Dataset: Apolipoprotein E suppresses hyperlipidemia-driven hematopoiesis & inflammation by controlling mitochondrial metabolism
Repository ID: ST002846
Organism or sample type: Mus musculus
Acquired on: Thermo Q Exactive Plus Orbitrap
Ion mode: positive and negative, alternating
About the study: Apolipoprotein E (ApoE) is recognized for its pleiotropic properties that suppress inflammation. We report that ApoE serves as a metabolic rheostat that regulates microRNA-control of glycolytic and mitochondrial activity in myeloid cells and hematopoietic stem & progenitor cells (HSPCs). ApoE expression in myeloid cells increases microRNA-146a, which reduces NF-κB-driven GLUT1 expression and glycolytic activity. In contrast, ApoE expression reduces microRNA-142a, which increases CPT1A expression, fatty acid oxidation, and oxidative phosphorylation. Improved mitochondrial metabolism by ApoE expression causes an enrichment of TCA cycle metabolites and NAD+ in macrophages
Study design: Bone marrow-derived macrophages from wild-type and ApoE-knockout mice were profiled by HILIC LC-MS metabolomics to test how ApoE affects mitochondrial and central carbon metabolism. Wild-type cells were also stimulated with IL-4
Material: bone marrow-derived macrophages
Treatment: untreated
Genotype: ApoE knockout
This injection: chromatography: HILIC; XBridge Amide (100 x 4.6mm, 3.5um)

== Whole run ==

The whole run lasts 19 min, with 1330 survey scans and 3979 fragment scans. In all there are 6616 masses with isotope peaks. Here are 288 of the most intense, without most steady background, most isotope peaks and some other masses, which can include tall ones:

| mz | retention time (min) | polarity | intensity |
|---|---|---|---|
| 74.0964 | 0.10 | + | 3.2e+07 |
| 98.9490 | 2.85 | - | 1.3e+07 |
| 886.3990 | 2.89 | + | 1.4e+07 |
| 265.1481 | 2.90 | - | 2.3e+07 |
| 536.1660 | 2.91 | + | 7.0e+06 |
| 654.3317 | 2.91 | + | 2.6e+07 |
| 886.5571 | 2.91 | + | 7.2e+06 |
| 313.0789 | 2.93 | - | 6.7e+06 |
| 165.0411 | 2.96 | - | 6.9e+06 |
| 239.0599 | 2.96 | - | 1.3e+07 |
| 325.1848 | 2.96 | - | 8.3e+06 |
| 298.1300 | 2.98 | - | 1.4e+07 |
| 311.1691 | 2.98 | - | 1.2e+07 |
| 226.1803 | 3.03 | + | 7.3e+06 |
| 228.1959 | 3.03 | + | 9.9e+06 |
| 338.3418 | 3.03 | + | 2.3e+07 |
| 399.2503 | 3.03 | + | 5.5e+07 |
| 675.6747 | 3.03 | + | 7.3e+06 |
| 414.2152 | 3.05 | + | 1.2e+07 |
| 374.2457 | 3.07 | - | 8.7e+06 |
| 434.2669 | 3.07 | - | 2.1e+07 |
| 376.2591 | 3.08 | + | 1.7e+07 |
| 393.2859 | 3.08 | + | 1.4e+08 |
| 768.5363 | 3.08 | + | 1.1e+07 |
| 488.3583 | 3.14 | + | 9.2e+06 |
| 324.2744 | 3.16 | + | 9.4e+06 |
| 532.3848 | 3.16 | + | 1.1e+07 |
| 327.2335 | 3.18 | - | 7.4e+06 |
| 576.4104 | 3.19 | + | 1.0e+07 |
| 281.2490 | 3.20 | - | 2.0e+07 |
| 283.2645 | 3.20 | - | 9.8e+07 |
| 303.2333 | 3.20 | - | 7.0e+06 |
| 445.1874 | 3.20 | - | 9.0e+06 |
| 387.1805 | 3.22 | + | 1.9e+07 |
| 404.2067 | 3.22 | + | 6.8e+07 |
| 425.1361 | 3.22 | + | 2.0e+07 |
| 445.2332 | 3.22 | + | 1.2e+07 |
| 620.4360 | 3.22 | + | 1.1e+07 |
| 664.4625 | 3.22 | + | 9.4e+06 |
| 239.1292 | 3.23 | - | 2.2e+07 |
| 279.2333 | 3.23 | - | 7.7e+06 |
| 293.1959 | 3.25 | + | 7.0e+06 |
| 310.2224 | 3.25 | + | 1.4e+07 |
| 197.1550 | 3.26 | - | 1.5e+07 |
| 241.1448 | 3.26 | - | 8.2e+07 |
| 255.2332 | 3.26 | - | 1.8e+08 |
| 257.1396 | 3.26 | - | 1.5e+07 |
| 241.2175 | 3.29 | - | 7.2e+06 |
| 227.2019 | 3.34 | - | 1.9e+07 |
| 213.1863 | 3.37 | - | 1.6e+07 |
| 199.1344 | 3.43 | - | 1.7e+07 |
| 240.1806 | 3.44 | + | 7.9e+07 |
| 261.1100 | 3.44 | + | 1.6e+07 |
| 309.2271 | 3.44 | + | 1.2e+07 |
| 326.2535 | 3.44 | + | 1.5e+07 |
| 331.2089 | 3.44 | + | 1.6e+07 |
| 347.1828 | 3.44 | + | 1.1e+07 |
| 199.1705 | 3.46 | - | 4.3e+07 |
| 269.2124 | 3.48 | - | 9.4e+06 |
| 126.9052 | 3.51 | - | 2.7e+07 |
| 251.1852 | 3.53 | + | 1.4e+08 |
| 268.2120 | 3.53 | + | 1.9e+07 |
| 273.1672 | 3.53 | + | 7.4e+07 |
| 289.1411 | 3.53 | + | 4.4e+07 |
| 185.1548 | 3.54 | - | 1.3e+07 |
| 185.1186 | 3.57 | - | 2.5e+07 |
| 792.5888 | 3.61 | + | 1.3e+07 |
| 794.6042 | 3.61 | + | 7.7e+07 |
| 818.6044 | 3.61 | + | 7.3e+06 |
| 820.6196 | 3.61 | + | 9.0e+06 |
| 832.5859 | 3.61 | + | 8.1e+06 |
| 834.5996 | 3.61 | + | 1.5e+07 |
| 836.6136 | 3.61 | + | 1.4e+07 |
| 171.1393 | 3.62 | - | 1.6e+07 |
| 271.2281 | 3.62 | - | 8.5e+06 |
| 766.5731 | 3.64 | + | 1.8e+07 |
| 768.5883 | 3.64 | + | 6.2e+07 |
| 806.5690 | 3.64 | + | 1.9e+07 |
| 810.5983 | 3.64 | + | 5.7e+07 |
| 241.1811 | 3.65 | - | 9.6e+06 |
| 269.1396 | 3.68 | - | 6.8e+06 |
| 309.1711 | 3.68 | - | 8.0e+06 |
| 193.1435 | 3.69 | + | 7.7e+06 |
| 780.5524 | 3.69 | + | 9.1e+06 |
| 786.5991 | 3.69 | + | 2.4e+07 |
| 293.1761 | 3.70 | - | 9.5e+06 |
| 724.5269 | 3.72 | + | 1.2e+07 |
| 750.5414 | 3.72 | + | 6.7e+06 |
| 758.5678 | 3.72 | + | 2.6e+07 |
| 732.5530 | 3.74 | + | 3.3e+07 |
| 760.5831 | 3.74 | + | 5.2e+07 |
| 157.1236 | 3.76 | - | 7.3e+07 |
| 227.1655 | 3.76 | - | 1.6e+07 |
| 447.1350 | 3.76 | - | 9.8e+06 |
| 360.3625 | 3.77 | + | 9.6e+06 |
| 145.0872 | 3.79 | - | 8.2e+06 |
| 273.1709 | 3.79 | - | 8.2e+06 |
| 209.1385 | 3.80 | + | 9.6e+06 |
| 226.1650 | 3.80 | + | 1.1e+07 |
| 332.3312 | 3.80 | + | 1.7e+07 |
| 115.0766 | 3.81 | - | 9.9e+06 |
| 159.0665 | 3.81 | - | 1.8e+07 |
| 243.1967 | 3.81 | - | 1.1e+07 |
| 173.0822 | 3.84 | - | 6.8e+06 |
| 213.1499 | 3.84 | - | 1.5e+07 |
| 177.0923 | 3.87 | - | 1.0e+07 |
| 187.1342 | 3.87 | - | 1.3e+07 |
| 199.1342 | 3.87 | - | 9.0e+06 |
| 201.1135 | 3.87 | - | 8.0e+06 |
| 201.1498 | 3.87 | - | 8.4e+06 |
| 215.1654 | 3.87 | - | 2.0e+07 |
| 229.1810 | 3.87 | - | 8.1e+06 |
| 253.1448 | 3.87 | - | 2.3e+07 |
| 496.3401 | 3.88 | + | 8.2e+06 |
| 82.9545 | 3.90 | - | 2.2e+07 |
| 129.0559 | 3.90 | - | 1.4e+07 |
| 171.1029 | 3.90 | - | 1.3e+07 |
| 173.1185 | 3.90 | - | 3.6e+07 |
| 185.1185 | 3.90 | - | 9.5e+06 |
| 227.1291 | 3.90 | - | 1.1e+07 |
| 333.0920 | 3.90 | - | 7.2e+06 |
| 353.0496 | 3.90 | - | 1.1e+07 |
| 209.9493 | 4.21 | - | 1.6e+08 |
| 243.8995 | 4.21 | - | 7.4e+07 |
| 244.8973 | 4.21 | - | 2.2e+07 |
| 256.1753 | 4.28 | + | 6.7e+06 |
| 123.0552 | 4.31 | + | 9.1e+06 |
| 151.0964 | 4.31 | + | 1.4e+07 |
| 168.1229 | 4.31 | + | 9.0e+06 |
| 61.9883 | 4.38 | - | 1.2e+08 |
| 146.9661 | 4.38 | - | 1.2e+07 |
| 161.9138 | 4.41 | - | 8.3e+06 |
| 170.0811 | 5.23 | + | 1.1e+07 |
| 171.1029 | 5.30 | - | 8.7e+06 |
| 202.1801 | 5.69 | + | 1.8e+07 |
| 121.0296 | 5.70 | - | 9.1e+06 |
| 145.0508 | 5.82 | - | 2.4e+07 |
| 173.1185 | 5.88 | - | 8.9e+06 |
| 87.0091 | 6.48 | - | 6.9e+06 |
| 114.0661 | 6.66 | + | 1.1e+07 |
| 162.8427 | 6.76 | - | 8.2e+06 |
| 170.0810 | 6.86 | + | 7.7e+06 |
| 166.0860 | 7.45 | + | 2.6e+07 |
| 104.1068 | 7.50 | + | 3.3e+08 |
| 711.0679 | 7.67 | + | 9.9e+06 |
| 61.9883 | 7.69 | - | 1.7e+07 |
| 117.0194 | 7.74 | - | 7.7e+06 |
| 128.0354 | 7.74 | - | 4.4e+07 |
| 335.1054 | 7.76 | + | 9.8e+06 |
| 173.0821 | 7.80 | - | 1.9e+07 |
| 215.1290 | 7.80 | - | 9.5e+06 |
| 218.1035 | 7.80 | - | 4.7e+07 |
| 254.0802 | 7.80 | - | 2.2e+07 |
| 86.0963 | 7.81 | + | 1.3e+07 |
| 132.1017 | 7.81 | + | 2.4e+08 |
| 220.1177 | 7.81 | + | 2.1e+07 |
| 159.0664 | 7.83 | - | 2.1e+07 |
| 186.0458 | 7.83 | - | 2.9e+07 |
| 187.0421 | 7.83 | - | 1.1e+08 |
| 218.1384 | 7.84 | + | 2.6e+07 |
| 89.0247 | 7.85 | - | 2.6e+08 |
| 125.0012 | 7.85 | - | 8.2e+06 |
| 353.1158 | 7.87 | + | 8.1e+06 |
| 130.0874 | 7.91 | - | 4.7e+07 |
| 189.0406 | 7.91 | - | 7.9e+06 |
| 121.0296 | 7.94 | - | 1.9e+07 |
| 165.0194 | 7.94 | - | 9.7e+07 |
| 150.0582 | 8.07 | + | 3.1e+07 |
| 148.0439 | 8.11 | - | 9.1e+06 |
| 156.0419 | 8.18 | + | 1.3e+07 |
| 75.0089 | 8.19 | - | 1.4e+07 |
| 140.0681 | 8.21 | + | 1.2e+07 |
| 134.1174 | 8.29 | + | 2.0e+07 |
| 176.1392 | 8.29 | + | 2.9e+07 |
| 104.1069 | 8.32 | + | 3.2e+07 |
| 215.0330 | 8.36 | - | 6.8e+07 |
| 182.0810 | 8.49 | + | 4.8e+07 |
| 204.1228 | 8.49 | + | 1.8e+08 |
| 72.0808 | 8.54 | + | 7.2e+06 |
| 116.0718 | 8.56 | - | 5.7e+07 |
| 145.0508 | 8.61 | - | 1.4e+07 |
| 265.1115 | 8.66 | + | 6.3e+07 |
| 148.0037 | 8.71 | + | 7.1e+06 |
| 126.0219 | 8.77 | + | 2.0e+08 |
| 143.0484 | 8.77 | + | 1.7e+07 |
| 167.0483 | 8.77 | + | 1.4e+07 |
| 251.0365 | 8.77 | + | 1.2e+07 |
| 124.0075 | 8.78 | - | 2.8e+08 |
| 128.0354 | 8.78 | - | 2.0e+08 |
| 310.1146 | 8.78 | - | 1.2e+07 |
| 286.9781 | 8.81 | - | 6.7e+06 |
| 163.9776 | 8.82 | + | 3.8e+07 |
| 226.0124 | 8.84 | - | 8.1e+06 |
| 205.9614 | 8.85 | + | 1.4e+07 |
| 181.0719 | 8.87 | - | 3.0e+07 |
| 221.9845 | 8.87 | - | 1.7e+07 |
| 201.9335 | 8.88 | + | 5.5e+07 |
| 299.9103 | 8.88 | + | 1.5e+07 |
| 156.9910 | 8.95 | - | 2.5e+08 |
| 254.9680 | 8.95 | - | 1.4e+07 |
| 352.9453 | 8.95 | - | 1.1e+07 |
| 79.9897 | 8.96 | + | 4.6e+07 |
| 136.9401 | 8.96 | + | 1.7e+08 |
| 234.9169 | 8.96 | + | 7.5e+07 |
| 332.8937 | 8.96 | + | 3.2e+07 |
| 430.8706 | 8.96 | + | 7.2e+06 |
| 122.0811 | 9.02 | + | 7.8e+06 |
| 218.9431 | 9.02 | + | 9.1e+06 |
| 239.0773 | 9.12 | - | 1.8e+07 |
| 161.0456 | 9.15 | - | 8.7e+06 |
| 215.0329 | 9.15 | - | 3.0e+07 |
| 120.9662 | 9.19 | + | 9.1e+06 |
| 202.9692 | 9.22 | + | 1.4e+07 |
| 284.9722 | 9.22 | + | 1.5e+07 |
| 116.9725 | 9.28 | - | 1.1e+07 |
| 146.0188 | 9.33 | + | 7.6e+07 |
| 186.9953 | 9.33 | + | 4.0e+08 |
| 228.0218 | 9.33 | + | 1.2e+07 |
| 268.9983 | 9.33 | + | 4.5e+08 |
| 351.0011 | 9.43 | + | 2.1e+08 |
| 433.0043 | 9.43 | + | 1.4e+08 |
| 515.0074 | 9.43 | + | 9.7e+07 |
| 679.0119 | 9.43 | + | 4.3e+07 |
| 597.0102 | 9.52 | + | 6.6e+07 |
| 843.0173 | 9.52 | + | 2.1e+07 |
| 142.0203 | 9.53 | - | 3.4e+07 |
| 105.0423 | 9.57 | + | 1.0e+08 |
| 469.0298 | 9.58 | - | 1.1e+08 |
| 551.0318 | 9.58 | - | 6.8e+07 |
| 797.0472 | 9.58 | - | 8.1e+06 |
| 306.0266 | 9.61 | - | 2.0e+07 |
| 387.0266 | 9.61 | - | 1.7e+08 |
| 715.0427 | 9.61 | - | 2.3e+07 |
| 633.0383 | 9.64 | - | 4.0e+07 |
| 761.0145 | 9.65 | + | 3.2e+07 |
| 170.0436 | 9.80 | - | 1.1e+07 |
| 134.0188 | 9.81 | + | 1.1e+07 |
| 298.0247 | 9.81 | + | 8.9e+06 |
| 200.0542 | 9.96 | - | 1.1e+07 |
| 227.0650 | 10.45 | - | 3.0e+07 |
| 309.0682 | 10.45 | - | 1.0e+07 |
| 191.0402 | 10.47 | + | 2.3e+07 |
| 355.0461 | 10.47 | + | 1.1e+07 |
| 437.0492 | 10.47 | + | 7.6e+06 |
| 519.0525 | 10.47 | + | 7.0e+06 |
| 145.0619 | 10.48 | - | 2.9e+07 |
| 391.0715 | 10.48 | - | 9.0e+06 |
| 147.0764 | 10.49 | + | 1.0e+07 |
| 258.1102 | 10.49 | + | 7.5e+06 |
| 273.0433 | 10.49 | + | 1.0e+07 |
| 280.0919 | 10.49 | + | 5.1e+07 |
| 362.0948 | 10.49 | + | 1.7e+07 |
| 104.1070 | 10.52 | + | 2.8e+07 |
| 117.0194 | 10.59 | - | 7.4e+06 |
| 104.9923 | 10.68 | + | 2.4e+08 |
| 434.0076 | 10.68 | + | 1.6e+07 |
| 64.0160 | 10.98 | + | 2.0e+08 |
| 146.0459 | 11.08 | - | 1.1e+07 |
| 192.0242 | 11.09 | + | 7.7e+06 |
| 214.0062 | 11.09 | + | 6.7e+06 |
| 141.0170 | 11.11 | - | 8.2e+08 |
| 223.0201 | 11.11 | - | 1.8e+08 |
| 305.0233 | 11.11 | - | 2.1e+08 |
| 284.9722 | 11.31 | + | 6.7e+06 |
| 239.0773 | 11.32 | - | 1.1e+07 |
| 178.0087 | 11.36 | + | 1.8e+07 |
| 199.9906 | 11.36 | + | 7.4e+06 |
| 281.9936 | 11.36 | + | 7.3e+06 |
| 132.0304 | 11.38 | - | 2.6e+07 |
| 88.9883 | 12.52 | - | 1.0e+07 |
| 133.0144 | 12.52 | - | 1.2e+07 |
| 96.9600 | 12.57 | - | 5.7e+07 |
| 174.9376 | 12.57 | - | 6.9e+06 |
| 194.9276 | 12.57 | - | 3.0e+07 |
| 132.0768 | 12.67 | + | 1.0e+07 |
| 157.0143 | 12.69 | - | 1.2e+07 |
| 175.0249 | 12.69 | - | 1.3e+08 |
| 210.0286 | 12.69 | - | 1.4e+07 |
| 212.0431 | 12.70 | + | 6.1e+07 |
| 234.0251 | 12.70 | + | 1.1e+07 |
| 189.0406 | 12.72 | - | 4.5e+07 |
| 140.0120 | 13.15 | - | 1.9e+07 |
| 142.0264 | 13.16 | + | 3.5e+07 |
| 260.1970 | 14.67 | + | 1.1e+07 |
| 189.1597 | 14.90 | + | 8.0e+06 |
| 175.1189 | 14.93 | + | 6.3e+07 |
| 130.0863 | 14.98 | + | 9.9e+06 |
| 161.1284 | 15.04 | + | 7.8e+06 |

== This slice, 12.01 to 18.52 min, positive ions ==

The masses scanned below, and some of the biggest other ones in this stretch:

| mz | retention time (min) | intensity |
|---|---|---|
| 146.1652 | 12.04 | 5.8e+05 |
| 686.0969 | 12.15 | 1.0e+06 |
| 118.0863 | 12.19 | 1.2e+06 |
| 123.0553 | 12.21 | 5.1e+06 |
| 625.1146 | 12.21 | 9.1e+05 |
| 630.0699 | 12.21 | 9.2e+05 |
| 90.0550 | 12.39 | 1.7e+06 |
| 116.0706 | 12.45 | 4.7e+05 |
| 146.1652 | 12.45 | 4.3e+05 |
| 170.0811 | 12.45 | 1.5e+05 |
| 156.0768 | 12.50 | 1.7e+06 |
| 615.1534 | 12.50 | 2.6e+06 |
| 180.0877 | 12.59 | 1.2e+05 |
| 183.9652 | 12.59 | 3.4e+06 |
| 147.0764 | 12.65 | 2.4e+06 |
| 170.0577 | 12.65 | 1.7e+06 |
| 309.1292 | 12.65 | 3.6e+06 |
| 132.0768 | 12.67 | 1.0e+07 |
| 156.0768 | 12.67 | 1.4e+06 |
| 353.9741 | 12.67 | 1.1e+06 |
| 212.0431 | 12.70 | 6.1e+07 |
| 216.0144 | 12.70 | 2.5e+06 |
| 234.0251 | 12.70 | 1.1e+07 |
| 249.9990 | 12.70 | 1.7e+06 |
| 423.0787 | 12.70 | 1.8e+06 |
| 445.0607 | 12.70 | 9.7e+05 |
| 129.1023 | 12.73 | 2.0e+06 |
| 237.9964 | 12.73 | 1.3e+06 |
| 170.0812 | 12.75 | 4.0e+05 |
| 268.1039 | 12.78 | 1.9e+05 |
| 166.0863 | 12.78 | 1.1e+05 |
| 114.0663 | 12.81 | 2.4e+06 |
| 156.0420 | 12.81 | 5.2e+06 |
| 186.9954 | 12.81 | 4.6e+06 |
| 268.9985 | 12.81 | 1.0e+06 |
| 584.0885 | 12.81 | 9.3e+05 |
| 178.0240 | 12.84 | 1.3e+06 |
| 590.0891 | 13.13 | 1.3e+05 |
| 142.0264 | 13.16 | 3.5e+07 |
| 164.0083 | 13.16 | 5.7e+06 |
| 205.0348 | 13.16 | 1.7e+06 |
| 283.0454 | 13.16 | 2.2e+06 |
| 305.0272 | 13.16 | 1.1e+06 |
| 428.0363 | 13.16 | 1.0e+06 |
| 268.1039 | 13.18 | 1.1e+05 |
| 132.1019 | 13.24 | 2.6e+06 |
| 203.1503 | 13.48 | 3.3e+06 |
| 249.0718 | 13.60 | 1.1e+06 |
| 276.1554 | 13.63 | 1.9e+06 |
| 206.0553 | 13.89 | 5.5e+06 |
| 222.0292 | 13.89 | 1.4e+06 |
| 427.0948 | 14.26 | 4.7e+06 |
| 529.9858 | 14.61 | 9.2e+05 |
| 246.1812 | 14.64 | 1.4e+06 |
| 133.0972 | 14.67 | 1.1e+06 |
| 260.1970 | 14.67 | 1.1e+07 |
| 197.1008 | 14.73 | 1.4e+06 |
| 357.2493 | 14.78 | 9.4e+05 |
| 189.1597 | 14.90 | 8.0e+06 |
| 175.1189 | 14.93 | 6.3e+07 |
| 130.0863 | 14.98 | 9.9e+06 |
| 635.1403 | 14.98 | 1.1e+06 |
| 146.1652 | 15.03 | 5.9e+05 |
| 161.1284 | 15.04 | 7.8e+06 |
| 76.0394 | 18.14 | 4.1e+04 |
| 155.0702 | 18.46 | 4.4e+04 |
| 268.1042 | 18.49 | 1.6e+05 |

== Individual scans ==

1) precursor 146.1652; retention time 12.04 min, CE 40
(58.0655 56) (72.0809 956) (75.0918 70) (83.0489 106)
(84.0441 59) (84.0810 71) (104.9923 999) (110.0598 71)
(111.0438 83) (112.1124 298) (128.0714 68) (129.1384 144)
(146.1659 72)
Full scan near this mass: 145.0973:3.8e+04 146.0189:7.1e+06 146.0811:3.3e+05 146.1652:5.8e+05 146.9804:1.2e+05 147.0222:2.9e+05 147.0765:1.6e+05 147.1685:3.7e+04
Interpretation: [M+H]+ of C7H19N3: spermidine, NCCCCNCCCN. Much of the strong signal is not assigned to this ion. The spectrum may be mixed.

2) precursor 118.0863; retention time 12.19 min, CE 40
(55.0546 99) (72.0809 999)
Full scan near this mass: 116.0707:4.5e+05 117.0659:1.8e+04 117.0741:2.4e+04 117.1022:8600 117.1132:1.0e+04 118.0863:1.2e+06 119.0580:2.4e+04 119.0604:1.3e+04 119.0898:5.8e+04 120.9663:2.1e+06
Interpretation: Composition C5H12NO2+; not identified further. (p = 1.00)

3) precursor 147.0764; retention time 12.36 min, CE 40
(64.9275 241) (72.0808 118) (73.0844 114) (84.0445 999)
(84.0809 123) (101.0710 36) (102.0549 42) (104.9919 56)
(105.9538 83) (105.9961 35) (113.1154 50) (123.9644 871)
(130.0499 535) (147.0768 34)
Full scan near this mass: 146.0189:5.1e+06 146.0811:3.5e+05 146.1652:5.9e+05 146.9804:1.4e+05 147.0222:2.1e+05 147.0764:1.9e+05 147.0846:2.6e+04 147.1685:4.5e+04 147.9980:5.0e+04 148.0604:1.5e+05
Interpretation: [M+H]+ of C5H10N2O3, probably Glutamine, NC(=O)CCC(N)C(=O)O. (p = 0.90) The spectrum may be mixed.
Ranked candidates for C5H10N2O3 [M+H]+: 0.90 Glutamine, NC(=O)CCC(N)C(=O)O | 0.10 none of these

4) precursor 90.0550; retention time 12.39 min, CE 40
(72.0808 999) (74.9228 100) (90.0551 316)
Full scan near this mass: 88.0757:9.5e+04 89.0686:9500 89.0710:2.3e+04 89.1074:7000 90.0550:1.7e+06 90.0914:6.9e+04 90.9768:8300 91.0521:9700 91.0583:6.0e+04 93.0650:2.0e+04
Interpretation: Composition C3H8NO2+; not identified further. Much of the strong signal is not assigned to this ion.

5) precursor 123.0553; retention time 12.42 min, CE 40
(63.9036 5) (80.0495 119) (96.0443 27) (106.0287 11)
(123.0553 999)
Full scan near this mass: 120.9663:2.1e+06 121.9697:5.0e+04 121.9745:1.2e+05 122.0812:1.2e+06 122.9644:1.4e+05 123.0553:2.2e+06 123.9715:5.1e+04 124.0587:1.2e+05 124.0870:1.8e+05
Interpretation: Likely Nicotinamide, NC(=O)c1cccnc1 or a close isomer (C6H6N2O, [M+H]+). (p = 0.71).
Ranked candidates for C6H6N2O [M+H]+: 0.46 Nicotinamide, NC(=O)c1cccnc1 | 0.54 none of these

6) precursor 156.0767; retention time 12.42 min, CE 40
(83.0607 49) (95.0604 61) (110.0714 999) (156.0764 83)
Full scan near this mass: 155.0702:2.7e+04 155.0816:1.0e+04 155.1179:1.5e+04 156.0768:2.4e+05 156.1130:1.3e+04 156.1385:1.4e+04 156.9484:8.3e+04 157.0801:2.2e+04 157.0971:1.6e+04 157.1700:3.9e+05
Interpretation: [M+H]+ of C6H9N3O2, probably histidine, NC(Cc1c[nH]cn1)C(=O)O. (p = 0.75).
Ranked candidates for C6H9N3O2 [M+H]+: 0.75 histidine, NC(Cc1c[nH]cn1)C(=O)O | 0.25 none of these

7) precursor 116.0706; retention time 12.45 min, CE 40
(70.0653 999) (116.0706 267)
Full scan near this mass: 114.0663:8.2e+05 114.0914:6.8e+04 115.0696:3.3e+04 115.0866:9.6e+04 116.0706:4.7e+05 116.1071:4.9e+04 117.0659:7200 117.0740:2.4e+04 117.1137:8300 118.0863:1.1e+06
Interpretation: [M+H]+ of C5H9NO2; best candidate, uncertain: Proline, O=C(O)C1CCCN1. (p = 0.52).
Ranked candidates for C5H9NO2 [M+H]+: 0.52 Proline, O=C(O)C1CCCN1 | 0.48 none of these

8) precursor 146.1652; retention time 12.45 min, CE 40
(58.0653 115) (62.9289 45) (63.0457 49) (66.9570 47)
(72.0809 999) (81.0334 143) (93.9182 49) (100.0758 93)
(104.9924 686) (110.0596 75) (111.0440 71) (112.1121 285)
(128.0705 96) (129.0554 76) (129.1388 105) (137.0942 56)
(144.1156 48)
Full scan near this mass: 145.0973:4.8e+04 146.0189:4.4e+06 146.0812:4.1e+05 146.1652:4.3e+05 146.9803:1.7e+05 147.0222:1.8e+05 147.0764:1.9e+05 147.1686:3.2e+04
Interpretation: [M+H]+ of C7H19N3, probably spermidine, NCCCCNCCCN. A better scan would help confirm this. (p = 0.88) The spectrum may be mixed.
Ranked candidates for C7H19N3 [M+H]+: 0.88 spermidine, NCCCCNCCCN | 0.12 none of these

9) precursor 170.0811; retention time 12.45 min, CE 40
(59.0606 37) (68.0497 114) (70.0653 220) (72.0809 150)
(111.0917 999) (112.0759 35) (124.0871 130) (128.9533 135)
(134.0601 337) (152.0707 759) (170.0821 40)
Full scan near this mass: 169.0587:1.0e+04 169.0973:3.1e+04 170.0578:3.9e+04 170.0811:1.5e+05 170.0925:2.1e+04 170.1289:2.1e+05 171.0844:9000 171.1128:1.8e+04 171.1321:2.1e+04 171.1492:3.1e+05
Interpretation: Composition C8H12NO3+; not identified further. (p = 1.00) The spectrum may be mixed.

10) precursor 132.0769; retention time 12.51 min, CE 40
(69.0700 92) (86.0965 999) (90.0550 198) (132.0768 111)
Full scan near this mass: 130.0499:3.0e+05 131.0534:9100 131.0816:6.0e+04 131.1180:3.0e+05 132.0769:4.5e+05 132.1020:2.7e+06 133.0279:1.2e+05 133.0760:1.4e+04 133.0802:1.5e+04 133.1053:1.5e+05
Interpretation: Composition C4H10N3O2+; not identified further. Much of the strong signal is not assigned to this ion. The spectrum may be mixed.

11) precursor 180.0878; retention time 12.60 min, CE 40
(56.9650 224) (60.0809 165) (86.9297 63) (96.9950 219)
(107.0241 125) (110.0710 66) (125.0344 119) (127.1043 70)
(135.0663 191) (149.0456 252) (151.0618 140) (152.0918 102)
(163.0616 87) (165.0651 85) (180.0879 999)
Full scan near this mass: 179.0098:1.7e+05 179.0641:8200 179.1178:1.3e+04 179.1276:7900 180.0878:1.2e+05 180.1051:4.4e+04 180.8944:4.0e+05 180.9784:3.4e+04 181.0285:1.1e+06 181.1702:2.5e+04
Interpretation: Likely formula C7H9N5O ([M+H]+, ion C7H10N5O+).

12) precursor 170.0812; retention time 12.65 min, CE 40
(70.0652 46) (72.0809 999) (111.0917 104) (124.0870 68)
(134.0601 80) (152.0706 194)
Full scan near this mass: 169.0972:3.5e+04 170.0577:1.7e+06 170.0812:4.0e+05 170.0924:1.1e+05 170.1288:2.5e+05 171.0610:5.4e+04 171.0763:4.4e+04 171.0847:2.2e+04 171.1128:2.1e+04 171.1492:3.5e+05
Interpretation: [M+H]+ of C8H11NO3; best candidate, uncertain: pyridoxine, Cc1ncc(CO)c(CO)c1O. (p = 0.61) The spectrum may be mixed.
Ranked candidates for C8H11NO3 [M+H]+: 0.61 pyridoxine, Cc1ncc(CO)c(CO)c1O | 0.04 1-[3,4-bis(hydroxymethyl)-1H-pyrrol-2-yl]ethanone, CC(=O)c1[nH]cc(CO)c1CO | 0.35 none of these

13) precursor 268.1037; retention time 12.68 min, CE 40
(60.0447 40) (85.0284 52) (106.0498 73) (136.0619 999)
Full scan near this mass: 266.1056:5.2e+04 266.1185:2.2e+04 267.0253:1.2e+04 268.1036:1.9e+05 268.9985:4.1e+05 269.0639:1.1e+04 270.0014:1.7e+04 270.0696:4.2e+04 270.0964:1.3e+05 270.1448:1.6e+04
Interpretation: [M+H]+ of C10H13N5O4, probably Adenosine, Nc1ncnc2c1ncn2C1OC(CO)C(O)C1O. (p = 0.79).
Ranked candidates for C10H13N5O4 [M+H]+: 0.79 Adenosine, Nc1ncnc2c1ncn2C1OC(CO)C(O)C1O | 0.21 none of these

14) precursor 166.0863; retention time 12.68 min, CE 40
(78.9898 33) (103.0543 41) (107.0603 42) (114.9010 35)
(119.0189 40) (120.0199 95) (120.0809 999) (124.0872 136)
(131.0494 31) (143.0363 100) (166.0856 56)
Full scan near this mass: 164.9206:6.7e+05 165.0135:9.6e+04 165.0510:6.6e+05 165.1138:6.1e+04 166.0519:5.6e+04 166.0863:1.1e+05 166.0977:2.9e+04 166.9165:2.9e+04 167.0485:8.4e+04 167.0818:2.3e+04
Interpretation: Likely formula C9H11NO2 ([M+H]+, ion C9H12NO2+). A better scan would help confirm this. (p = 0.89).
Ranked candidates for C9H11NO2 [M+H]+: 0.33 Phenylalanine, NC(Cc1ccccc1)C(=O)O | 0.67 none of these

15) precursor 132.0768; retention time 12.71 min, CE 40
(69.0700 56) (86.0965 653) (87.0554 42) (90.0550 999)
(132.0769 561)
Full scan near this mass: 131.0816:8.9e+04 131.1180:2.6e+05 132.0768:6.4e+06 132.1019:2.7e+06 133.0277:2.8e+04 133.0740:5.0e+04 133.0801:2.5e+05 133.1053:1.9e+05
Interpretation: [M+H]+ of C4H9N3O2; best candidate, uncertain: Creatine, CN(CC(=O)O)C(=N)N. (p = 0.58).
Ranked candidates for C4H9N3O2 [M+H]+: 0.58 Creatine, CN(CC(=O)O)C(=N)N | 0.42 none of these

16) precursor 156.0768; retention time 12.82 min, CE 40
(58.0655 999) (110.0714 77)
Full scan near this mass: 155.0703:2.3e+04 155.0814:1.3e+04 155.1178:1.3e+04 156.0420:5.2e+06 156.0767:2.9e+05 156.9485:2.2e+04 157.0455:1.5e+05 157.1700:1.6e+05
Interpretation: [M+H]+ of C6H9N3O2; best candidate, uncertain: histidine, NC(Cc1c[nH]cn1)C(=O)O. (p = 0.51) The spectrum may be mixed.
Ranked candidates for C6H9N3O2 [M+H]+: 0.51 histidine, NC(Cc1c[nH]cn1)C(=O)O | 0.49 none of these

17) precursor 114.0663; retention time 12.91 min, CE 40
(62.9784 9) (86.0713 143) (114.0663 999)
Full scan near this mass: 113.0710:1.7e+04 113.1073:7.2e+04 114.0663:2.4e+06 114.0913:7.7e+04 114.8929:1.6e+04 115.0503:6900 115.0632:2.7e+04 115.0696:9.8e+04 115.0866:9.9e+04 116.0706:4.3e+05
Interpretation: [M+H]+ of C4H7N3O; best candidate, uncertain: Creatinine, CN1CC(=O)NC1=N. A better scan would help confirm this. (p = 0.64).
Ranked candidates for C4H7N3O [M+H]+: 0.64 Creatinine, CN1CC(=O)NC1=N | 0.36 none of these

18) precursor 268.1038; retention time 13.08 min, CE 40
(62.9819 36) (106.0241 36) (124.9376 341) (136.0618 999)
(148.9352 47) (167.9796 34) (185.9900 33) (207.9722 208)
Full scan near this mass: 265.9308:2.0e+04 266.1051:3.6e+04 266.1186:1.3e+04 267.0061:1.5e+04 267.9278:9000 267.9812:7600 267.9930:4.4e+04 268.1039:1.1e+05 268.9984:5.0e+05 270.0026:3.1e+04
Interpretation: Composition C10H14N5O4+; not identified further. A better scan would help confirm this. (p = 0.96).
Ranked candidates for C10H13N5O4 [M+H]+: 0.31 Adenosine, Nc1ncnc2c1ncn2C1OC(CO)C(O)C1O | 0.04 2-(hydroxymethyl)-5-(2-imino-1H-purin-9-yl)oxolane-3,4-diol, N=c1nc2c(c[nH]1)ncn2C1OC(CO)C(O)C1O | 0.65 none of these

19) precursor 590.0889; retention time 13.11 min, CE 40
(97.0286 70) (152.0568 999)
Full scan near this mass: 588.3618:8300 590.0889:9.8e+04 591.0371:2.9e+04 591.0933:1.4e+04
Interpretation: Likely GDP-L-fucose, CC1OC(OP(=O)(O)OP(=O)(O)OCC2OC(n3cnc4c(=O)[nH]c(N)nc43)C(O)C2O)C(O)C(O)C1O or a close isomer (C16H25N5O15P2, [M+H]+). (p = 0.75).
Ranked candidates for C16H25N5O15P2 [M+H]+: 0.21 GDP-L-fucose, CC1OC(OP(=O)(O)OP(=O)(O)OCC2OC(n3cnc4c(=O)[nH]c(N)nc43)C(O)C2O)C(O)C(O)C1O | 0.79 none of these

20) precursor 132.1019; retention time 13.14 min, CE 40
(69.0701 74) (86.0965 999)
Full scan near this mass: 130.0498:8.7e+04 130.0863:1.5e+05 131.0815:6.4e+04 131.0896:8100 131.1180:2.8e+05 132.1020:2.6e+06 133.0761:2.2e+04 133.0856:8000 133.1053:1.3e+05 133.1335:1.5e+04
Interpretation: Tentatively Isoleucine, CCC(C)C(N)C(=O)O or a related isomer (C6H13NO2, [M+H]+). (p = 0.53).
Ranked candidates for C6H13NO2 [M+H]+: 0.26 Isoleucine, CCC(C)C(N)C(=O)O | 0.09 Leucine, CC(C)CC(N)C(=O)O | 0.03 Norleucine, CCCCC(N)C(=O)O | 0.62 none of these

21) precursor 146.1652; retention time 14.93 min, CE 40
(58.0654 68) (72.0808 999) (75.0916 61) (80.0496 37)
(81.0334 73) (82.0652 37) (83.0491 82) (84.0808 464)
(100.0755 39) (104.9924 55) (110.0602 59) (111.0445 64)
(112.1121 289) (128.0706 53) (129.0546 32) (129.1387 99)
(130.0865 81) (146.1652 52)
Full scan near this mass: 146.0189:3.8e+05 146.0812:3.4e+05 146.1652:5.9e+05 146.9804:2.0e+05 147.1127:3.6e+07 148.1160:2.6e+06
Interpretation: [M+H]+ of C7H19N3; best candidate, uncertain: spermidine, NCCCCNCCCN. A better scan would help confirm this. (p = 0.63) The spectrum may be mixed.
Ranked candidates for C7H19N3 [M+H]+: 0.63 spermidine, NCCCCNCCCN | 0.37 none of these

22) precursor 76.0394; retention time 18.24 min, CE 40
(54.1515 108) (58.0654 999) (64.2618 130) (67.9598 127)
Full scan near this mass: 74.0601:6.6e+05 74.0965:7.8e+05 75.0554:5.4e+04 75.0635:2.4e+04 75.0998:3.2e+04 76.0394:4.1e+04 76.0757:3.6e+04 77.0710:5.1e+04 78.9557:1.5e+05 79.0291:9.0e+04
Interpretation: Composition C2H6NO2+; not identified further. A better scan would help confirm this. Much of the strong signal is not assigned to this ion.

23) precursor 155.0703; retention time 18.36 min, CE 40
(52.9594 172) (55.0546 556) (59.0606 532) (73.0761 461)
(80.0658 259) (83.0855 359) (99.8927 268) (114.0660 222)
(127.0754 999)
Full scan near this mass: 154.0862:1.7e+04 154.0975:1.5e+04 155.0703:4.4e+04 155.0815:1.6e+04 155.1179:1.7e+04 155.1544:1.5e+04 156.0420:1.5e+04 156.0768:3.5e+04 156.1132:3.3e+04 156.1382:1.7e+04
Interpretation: Tentative composition C8H11O3+. The spectrum may be mixed.

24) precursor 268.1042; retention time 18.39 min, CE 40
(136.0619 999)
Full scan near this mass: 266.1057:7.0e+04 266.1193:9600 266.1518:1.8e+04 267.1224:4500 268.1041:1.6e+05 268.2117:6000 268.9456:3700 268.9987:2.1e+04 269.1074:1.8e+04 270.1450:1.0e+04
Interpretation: Composition C10H14N5O4+; not identified further. A better scan would help confirm this. (p = 0.98).
Ranked candidates for C10H13N5O4 [M+H]+: 0.27 Adenosine, Nc1ncnc2c1ncn2C1OC(CO)C(O)C1O | 0.04 2-(hydroxymethyl)-5-(2-imino-1H-purin-9-yl)oxolane-3,4-diol, N=c1nc2c(c[nH]1)ncn2C1OC(CO)C(O)C1O | 0.69 none of these

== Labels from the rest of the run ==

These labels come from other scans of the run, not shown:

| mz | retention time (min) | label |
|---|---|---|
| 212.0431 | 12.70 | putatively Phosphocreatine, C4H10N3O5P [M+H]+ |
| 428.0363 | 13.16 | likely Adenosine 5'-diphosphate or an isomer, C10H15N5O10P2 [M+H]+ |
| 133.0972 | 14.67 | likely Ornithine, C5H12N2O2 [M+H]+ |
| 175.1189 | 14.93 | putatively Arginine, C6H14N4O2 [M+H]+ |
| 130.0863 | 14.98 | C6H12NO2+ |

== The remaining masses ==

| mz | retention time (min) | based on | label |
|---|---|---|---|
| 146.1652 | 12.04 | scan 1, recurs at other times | likely spermidine, C7H19N3 [M+H]+ (the spectrum may be mixed) (perhaps background, or a peak's tail) |
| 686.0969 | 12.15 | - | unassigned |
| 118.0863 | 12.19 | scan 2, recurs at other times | C5H12NO2+ (perhaps background, or a peak's tail) |
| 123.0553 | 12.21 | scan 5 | likely Nicotinamide or an isomer, C6H6N2O [M+H]+ |
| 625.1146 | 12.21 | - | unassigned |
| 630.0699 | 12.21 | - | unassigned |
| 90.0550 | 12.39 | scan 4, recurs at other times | probably C3H8NO2+ (the spectrum may be mixed) (perhaps background, or a peak's tail) |
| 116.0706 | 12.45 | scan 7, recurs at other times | tentatively Proline, C5H9NO2 [M+H]+ (perhaps background, or a peak's tail) |
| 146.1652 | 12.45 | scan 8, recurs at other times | likely spermidine, C7H19N3 [M+H]+ (the spectrum may be mixed) (perhaps background, or a peak's tail) |
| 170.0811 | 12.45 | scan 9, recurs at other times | C8H12NO3+ (the spectrum may be mixed) (perhaps background, or a peak's tail) |
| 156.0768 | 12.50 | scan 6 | likely histidine, C6H9N3O2 [M+H]+ |
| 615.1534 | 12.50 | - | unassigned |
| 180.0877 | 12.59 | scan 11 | probably C7H9N5O [M+H]+ |
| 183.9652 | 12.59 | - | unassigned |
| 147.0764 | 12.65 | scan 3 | likely Glutamine, C5H10N2O3 [M+H]+ (the spectrum may be mixed) |
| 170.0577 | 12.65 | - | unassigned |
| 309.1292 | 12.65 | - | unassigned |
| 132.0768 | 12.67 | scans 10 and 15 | tentatively Creatine, C4H9N3O2 [M+H]+ |
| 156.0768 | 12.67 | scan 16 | tentatively histidine, C6H9N3O2 [M+H]+ (the spectrum may be mixed) |
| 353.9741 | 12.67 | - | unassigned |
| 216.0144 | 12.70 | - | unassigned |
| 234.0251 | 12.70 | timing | probably [M+Na]+ of the molecule that gives 212.0431 (putatively Phosphocreatine) |
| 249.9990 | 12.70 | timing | probably [M+K]+ of the molecule that gives 212.0431 (putatively Phosphocreatine) |
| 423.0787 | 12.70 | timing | probably [2M+H]+ of the molecule that gives 212.0431 (putatively Phosphocreatine) |
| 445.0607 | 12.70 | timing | probably [2M+Na]+ of the molecule that gives 212.0431 (putatively Phosphocreatine) |
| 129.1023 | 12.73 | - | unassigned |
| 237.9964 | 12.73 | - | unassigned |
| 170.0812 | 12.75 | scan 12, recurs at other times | tentatively pyridoxine, C8H11NO3 [M+H]+ (the spectrum may be mixed) (perhaps background, or a peak's tail) |
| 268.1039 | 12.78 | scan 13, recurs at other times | likely Adenosine, C10H13N5O4 [M+H]+ (perhaps background, or a peak's tail) |
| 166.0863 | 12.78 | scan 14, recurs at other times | probably C9H11NO2 [M+H]+ (perhaps background, or a peak's tail) |
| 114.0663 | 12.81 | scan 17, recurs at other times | tentatively Creatinine, C4H7N3O [M+H]+ (perhaps background, or a peak's tail) |
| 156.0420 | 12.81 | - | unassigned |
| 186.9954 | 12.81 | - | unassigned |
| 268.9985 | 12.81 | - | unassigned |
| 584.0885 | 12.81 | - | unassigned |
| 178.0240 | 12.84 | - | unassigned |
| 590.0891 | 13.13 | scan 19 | likely GDP-L-fucose or an isomer, C16H25N5O15P2 [M+H]+ |
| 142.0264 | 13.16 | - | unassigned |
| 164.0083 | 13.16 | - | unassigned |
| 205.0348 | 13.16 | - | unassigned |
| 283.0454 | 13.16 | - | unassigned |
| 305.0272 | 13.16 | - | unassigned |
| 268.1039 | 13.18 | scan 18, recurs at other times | probably C10H14N5O4+ (perhaps background, or a peak's tail) |
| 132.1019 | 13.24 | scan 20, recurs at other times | tentatively Isoleucine or an isomer, C6H13NO2 [M+H]+ (perhaps background, or a peak's tail) |
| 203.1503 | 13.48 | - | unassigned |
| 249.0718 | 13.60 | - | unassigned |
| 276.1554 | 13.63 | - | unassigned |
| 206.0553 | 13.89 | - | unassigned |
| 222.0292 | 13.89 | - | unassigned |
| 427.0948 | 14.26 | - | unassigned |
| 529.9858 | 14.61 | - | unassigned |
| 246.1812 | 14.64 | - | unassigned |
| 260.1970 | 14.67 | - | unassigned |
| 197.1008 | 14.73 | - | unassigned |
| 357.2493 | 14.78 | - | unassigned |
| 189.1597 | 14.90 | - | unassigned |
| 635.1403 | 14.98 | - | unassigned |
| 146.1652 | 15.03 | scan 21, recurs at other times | tentatively spermidine, C7H19N3 [M+H]+ (the spectrum may be mixed) (perhaps background, or a peak's tail) |
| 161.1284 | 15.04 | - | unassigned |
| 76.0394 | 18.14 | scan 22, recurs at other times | probably C2H6NO2+ (the spectrum may be mixed) (perhaps background, or a peak's tail) |
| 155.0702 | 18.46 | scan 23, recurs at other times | tentatively C8H11O3+ (the spectrum may be mixed) (perhaps background, or a peak's tail) |
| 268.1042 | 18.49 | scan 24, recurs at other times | probably C10H14N5O4+ (perhaps background, or a peak's tail) |

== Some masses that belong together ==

- At 12.70 min, 5 masses probably come from one molecule, putatively Phosphocreatine (C4H10N3O5P): 212.0431 [M+H]+, 234.0251 [M+Na]+, 249.9990 [M+K]+, 423.0787 [2M+H]+ and 445.0607 [2M+Na]+.